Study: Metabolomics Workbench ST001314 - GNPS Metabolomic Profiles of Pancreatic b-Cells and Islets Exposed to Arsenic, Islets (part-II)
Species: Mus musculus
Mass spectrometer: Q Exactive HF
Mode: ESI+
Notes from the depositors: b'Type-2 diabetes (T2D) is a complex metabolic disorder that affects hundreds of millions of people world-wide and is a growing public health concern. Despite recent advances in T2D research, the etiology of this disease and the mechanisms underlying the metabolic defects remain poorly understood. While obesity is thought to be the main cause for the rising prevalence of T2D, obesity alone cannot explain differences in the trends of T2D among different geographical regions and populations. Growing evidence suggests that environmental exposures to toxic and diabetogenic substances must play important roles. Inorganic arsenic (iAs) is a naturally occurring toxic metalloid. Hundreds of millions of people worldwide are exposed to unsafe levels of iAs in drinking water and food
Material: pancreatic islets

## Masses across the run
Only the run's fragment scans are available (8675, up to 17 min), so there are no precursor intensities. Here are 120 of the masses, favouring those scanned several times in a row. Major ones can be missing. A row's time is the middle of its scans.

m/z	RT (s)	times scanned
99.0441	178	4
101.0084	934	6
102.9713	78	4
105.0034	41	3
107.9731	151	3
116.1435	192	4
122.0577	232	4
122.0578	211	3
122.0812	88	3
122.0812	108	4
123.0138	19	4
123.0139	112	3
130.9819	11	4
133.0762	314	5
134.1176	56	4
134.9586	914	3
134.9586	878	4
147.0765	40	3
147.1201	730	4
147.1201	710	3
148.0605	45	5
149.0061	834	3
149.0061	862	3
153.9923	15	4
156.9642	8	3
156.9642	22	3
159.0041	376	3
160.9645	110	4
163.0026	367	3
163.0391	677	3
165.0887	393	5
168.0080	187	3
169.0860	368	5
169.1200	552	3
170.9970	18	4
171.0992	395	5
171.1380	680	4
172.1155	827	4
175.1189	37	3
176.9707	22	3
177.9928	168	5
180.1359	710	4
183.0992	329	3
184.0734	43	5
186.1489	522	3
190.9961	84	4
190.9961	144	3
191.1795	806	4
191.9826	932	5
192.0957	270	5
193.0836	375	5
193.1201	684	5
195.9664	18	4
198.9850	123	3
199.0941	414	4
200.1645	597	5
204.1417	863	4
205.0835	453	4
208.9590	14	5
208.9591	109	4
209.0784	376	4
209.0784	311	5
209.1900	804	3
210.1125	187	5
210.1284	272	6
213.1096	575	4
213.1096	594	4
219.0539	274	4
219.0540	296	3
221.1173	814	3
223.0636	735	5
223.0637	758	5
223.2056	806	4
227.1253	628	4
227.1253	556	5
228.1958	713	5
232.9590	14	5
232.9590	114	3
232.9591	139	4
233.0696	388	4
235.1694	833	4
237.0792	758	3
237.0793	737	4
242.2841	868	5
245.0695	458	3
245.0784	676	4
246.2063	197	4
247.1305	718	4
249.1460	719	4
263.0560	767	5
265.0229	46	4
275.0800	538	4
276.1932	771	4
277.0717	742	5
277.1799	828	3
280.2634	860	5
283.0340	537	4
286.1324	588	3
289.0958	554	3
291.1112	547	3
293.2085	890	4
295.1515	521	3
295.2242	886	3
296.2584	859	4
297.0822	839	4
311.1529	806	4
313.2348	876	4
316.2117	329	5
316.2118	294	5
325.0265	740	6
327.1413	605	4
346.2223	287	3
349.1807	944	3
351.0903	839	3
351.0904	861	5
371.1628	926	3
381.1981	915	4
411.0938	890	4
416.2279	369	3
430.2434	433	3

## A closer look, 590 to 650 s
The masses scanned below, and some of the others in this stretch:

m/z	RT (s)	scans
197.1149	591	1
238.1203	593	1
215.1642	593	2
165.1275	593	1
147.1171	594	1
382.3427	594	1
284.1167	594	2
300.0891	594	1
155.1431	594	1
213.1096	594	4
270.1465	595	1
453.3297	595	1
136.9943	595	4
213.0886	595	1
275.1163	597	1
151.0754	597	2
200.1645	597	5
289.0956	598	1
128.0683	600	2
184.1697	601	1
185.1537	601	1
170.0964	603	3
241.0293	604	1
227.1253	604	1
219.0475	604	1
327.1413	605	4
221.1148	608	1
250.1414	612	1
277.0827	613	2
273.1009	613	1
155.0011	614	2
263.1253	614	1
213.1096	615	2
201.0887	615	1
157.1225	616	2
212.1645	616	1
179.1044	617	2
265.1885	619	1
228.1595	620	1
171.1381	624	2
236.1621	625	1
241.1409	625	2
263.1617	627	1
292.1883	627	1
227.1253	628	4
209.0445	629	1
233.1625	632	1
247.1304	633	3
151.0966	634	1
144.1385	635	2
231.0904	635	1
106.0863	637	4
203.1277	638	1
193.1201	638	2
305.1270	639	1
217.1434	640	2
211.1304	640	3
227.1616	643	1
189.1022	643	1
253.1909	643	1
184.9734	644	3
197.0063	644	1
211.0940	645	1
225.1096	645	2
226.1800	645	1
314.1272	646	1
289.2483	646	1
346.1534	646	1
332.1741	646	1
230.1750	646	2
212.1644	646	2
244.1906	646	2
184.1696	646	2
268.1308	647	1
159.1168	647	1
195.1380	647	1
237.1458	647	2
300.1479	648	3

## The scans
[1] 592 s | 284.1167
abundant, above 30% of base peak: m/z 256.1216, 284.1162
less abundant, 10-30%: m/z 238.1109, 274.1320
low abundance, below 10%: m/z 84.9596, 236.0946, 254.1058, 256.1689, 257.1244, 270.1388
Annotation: Likely calcium adduct ion: CaC12H22NO4+.

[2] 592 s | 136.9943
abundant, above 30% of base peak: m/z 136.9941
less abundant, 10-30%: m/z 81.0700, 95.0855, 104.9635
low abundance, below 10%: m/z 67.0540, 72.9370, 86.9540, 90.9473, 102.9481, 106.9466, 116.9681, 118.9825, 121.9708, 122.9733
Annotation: Likely inorganic or metal-containing ion.

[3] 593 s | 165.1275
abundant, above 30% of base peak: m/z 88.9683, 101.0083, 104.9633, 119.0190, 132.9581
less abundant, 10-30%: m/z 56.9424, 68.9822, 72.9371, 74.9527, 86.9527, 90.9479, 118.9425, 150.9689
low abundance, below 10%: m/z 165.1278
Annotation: Ion formula probably C11H17O+. This ion alone may not settle the call. Some main peaks are unassigned, so the spectrum may be mixed.

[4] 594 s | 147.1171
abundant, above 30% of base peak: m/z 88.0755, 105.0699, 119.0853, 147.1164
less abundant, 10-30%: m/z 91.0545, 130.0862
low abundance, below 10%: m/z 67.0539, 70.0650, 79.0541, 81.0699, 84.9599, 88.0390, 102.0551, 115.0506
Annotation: The ion is C11H15+. Possibly formed in the source.
Peak formulas, by exact mass:
147.1164 C11H15+ (precursor)
119.0853 C9H11+ loss of C2H4
105.0699 C8H9+ loss of C3H6
91.0545 C7H7+ loss of C4H8
81.0699 C6H9+ loss of C5H6
79.0541 C6H7+ loss of C5H8
67.0539 C5H7+ loss of C6H8

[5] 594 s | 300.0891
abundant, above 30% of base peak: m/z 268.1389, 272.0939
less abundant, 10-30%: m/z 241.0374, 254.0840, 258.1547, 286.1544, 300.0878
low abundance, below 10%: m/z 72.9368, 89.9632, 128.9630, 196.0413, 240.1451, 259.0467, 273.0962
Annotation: Likely iron adduct ion: FeC12H22NO4+.

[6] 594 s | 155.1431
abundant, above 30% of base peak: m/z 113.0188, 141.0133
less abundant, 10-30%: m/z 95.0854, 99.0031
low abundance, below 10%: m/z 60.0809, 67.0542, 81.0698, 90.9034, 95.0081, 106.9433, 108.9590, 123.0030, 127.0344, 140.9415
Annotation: C10H19O+; most likely C10H18O as [M+H]+. No structure assigned. Some main peaks are unassigned, so the spectrum may be mixed.

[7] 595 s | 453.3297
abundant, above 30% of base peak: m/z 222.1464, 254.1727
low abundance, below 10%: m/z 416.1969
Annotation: Ion formula probably C23H46N2NaO5+.
Peak formulas, by exact mass:
254.1727 C12H25NNaO3+
222.1464 C11H21NNaO2+

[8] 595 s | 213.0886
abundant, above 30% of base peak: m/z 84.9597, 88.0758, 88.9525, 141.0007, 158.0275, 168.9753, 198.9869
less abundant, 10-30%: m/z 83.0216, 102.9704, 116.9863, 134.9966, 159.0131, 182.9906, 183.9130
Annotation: No confident formula. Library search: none.

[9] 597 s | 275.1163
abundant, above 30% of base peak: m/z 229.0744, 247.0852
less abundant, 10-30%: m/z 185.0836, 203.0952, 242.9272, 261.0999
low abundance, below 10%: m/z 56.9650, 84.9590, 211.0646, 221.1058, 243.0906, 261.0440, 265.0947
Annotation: Likely calcium adduct ion: CaC11H23O5+.

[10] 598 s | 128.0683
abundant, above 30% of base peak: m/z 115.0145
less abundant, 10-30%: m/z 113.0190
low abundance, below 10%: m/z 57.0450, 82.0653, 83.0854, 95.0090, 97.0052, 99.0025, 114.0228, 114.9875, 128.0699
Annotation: The ion is C4H11NNaO2+. This ion alone may not settle the call. Some main peaks are unassigned, so the spectrum may be mixed.

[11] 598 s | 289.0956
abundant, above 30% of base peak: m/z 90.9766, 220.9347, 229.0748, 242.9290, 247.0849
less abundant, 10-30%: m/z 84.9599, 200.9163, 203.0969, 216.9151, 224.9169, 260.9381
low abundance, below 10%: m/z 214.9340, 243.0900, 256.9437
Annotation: Neutral losses: C2H2O to 247.0849, C2H4O2 to 229.0748. No confident formula. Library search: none.

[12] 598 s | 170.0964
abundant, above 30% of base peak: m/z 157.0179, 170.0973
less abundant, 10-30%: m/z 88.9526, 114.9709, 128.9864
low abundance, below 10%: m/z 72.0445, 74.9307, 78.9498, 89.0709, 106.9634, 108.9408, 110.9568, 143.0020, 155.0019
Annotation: Ion formula probably C12H12N+. Some main peaks are unassigned, so the spectrum may be mixed.

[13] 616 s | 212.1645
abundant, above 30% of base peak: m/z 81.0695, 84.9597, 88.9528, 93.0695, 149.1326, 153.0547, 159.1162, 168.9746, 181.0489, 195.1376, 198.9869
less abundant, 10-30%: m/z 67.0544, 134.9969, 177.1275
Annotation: C12H22NO2+; most likely C12H18O2 as [M+NH4]+. No structure assigned.
Peak formulas, by exact mass:
195.1376 C12H19O2+ loss of NH3
177.1275 C12H17O+ loss of H2O + NH3
159.1162 C12H15+ loss of 2 H2O + NH3
149.1326 C11H17+ loss of CH5NO2
93.0695 C7H9+
81.0695 C6H9+
67.0544 C5H7+

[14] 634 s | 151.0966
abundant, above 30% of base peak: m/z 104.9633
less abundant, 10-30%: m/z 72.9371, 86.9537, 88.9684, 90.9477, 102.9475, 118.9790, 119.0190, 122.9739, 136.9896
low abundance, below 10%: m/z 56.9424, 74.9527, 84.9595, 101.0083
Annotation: Likely inorganic or metal-containing ion.

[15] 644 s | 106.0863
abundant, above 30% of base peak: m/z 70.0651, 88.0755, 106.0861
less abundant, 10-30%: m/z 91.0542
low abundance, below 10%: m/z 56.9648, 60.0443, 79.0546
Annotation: The ion is C4H12NO2+. Class: Organonitrogen compounds.
Peak formulas, by exact mass:
106.0861 C4H12NO2+ (precursor)
88.0755 C4H10NO+ loss of H2O
70.0651 C4H8N+ loss of 2 H2O
60.0443 C2H6NO+ loss of C2H6O

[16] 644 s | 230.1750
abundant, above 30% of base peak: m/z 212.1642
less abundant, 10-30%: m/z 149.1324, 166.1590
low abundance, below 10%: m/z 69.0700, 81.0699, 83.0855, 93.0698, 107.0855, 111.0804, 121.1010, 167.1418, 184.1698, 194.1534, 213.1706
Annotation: C12H24NO3+; most likely C12H23NO3 as [M+H]+. No structure assigned. Class: Fatty Acyls.
Peak formulas, by exact mass:
212.1642 C12H22NO2+ loss of H2O
194.1534 C12H20NO+ loss of 2 H2O
184.1698 C11H22NO+ loss of CH2O2
166.1590 C11H20N+ loss of CH2O2 + H2O
149.1324 C11H17+
83.0855 C6H11+
Ranked candidates for C12H23NO3 [M+H]+:
12-amino-12-oxododecanoic acid, NC(=O)CCCCCCCCCCC(=O)O (in silico): 21%
none of these: 79%

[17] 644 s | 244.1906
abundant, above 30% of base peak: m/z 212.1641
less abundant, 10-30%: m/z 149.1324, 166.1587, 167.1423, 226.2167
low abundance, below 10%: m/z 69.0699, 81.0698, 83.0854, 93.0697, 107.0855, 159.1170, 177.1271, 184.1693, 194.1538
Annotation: C13H26NO3+; most likely C13H25NO3 as [M+H]+. No structure assigned. Class: Fatty Acyls.
Peak formulas, by exact mass:
212.1641 C12H22NO2+ loss of CH4O
194.1538 C12H20NO+
184.1693 C11H22NO+ loss of C2H4O2
167.1423 C11H19O+ loss of C2H7NO2
166.1587 C11H20N+ loss of C2H6O3
159.1170 C12H15+
149.1324 C11H17+
93.0697 C7H9+
83.0854 C6H11+
81.0698 C6H9+

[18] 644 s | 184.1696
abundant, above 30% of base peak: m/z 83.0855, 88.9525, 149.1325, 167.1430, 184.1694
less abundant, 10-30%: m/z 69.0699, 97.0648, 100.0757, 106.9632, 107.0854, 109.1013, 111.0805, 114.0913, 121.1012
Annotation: C11H22NO+; most likely C11H21NO as [M+H]+. No structure assigned.
Peak formulas, by exact mass:
184.1694 C11H22NO+ (precursor)
167.1430 C11H19O+ loss of NH3
149.1325 C11H17+ loss of H2O + NH3
121.1012 C9H13+
114.0913 C6H12NO+ loss of C5H10
111.0805 C7H11O+ loss of C4H11N
109.1013 C8H13+ loss of C3H9NO
107.0854 C8H11+
100.0757 C5H10NO+ loss of C6H12
97.0648 C6H9O+ loss of C5H13N
83.0855 C6H11+
69.0699 C5H9+

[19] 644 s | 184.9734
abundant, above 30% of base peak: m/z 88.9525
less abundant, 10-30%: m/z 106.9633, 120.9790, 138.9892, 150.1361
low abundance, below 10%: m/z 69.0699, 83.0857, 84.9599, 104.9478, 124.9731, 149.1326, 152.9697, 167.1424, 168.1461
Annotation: Likely inorganic or metal-containing ion.

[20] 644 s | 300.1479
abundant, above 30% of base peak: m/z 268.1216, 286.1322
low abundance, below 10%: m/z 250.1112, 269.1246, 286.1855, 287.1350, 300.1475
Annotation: Neutral losses: CH4O to 268.1216. Tentative formulas, best first: C14H23ClN3O2+, score 0.30. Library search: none.

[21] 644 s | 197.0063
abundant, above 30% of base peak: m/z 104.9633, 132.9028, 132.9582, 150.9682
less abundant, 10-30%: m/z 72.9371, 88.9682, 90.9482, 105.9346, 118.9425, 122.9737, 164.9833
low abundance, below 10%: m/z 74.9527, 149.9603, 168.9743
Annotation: Likely inorganic or metal-containing ion.

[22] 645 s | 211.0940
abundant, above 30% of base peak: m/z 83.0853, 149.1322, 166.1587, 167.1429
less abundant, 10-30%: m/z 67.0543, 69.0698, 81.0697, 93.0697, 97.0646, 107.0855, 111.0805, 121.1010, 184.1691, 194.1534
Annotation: C9H16NaO4+; most likely C9H16O4 as [M+Na]+. No structure assigned. Some main peaks are unassigned, so the spectrum may be mixed.

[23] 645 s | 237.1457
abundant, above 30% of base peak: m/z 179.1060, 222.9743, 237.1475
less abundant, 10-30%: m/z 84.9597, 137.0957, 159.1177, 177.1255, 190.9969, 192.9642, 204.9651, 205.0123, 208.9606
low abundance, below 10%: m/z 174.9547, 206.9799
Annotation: Neutral losses: C2H4O2 to 177.1255. No confident formula. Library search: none.

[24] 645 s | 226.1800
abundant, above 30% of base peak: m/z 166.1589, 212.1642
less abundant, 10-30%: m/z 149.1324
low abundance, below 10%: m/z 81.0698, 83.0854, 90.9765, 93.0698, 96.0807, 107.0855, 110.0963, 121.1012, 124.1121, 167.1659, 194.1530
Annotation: Appears at about the same time as scan 17, and together they fit one molecule, C13H25NO3, as [M+H]+ there and [M+H-H2O]+ here. So this ion is probably C13H24NO2+.
Peak formulas, by exact mass:
212.1642 C12H22NO2+ loss of CH2
194.1530 C12H20NO+ loss of CH4O
166.1589 C11H20N+ loss of C2H4O2
149.1324 C11H17+ loss of C2H7NO2
124.1121 C8H14N+
121.1012 C9H13+
110.0963 C7H12N+
107.0855 C8H11+
96.0807 C6H10N+
93.0698 C7H9+
83.0854 C6H11+
81.0698 C6H9+
Ranked candidates for C13H23NO2 [M+H]+:
methyl 11-cyanoundecanoate, COC(=O)CCCCCCCCCCC#N: 16%
none of these: 84%

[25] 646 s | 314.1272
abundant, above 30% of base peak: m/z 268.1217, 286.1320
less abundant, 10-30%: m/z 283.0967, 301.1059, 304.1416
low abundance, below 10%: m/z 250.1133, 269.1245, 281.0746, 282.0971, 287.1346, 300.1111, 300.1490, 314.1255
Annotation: Neutral losses: CO to 286.1320, CH2O2 to 268.1217. Tentative formulas, best first: C14H21ClN3O3+, score 0.08. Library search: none.

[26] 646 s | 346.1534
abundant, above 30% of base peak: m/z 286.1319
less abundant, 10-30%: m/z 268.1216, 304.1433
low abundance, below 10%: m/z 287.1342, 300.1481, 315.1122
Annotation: Neutral losses: C2H2O to 304.1433, C2H4O2 to 286.1319. No confident formula. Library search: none.

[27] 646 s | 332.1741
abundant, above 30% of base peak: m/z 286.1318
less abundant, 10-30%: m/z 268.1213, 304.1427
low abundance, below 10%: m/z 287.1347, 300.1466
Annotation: Neutral losses: C2H4 to 304.1427, C2H6O to 286.1318. No confident formula. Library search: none.

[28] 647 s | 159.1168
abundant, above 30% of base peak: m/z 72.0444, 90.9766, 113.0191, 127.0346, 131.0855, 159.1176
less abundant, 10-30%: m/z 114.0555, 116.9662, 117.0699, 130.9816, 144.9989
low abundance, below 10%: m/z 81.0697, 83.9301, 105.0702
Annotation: Ion formula probably C12H15+. The call may need more than this one scan.

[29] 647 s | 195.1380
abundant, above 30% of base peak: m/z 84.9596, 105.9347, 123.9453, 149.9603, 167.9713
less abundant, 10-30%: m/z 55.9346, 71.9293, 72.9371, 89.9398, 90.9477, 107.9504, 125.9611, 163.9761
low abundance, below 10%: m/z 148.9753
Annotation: Likely inorganic or metal-containing ion.

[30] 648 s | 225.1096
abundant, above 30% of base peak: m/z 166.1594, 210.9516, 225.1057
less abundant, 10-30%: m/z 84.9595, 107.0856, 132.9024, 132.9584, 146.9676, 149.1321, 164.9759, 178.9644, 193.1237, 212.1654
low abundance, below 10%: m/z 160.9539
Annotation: No confident formula. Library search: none.

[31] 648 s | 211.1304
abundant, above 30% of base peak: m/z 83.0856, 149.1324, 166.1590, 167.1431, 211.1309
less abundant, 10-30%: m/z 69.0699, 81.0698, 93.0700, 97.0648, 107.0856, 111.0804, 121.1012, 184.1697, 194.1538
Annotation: Ion formula probably C10H20NaO3+.

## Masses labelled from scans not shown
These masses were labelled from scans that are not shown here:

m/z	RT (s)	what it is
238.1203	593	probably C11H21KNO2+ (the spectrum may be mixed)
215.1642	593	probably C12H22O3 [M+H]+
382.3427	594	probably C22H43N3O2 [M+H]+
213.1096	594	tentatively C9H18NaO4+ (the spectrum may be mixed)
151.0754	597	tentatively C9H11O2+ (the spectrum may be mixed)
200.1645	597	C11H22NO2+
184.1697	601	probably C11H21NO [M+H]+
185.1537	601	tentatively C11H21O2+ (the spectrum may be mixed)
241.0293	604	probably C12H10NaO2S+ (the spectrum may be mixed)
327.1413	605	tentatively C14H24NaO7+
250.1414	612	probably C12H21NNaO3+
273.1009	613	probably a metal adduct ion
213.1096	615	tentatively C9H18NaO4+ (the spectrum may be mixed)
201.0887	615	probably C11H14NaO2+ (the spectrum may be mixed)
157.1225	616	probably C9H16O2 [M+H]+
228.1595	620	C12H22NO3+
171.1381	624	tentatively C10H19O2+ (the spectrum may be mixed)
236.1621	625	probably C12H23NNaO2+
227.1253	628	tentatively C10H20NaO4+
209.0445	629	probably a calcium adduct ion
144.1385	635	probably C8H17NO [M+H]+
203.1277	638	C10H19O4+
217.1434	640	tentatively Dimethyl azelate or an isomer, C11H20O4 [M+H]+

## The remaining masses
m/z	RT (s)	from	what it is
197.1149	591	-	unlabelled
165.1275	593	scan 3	tentatively C11H17O+ (the spectrum may be mixed)
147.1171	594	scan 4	probably C11H15+
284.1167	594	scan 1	probably a calcium adduct ion
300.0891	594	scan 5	probably an iron adduct ion
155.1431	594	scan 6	probably C10H18O [M+H]+ (the spectrum may be mixed)
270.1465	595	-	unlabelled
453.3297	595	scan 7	tentatively C23H46N2NaO5+
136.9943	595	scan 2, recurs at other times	probably an inorganic or metal-containing ion (perhaps background, or a peak's tail)
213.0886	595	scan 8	unlabelled
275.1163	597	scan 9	probably a calcium adduct ion
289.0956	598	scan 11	unlabelled
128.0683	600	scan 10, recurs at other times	probably C4H11NNaO2+ (the spectrum may be mixed) (perhaps background, or a peak's tail)
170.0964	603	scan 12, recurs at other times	tentatively C12H12N+ (the spectrum may be mixed) (perhaps background, or a peak's tail)
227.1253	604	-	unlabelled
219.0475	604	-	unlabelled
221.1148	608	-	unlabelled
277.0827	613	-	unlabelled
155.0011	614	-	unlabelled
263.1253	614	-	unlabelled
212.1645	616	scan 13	probably C12H18O2 [M+NH4]+
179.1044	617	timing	probably [M+Na]+ of the molecule that gives 157.1225 (C9H16O2)
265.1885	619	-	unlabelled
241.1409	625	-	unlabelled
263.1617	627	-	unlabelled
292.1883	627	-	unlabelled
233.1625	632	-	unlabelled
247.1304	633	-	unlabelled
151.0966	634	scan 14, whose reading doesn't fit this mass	unlabelled
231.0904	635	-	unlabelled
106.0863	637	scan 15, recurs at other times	C4H12NO2+ (perhaps background, or a peak's tail)
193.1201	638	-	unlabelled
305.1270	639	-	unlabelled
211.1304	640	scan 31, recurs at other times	tentatively C10H20NaO3+ (perhaps background, or a peak's tail)
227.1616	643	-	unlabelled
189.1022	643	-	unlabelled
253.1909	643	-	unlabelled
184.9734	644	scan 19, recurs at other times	probably an inorganic or metal-containing ion (perhaps background, or a peak's tail)
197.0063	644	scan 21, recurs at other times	probably an inorganic or metal-containing ion (perhaps background, or a peak's tail)
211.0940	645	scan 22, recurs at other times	probably C9H16O4 [M+Na]+ (the spectrum may be mixed) (perhaps background, or a peak's tail)
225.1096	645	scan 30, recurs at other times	unlabelled (perhaps background, or a peak's tail)
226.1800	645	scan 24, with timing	probably [M+H-H2O]+ of the molecule that gives 244.1906 (C13H25NO3)
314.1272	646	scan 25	unlabelled
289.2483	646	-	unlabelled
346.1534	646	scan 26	unlabelled
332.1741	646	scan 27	unlabelled
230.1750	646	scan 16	probably C12H23NO3 [M+H]+
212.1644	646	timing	probably [M+H-H2O]+ of the molecule that gives 230.1750 (C12H23NO3)
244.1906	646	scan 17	probably C13H25NO3 [M+H]+
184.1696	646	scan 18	probably C11H21NO [M+H]+
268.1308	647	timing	probably [M+K]+ of the molecule that gives 230.1750 (C12H23NO3)
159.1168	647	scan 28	tentatively C12H15+
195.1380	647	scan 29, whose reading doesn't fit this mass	unlabelled
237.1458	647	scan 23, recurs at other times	unlabelled (perhaps background, or a peak's tail)
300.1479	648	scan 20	unlabelled

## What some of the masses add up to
- At 616 s, 2 masses probably come from one molecule, C9H16O2: 157.1225 [M+H]+ and 179.1044 [M+Na]+.
- At 646 s, 3 masses probably come from one molecule, C12H23NO3: 230.1750 [M+H]+, 268.1308 [M+K]+ and 212.1644 [M+H-H2O]+.
- At 646 s, 2 masses probably come from one molecule, C13H25NO3: 244.1906 [M+H]+ and 226.1800 [M+H-H2O]+.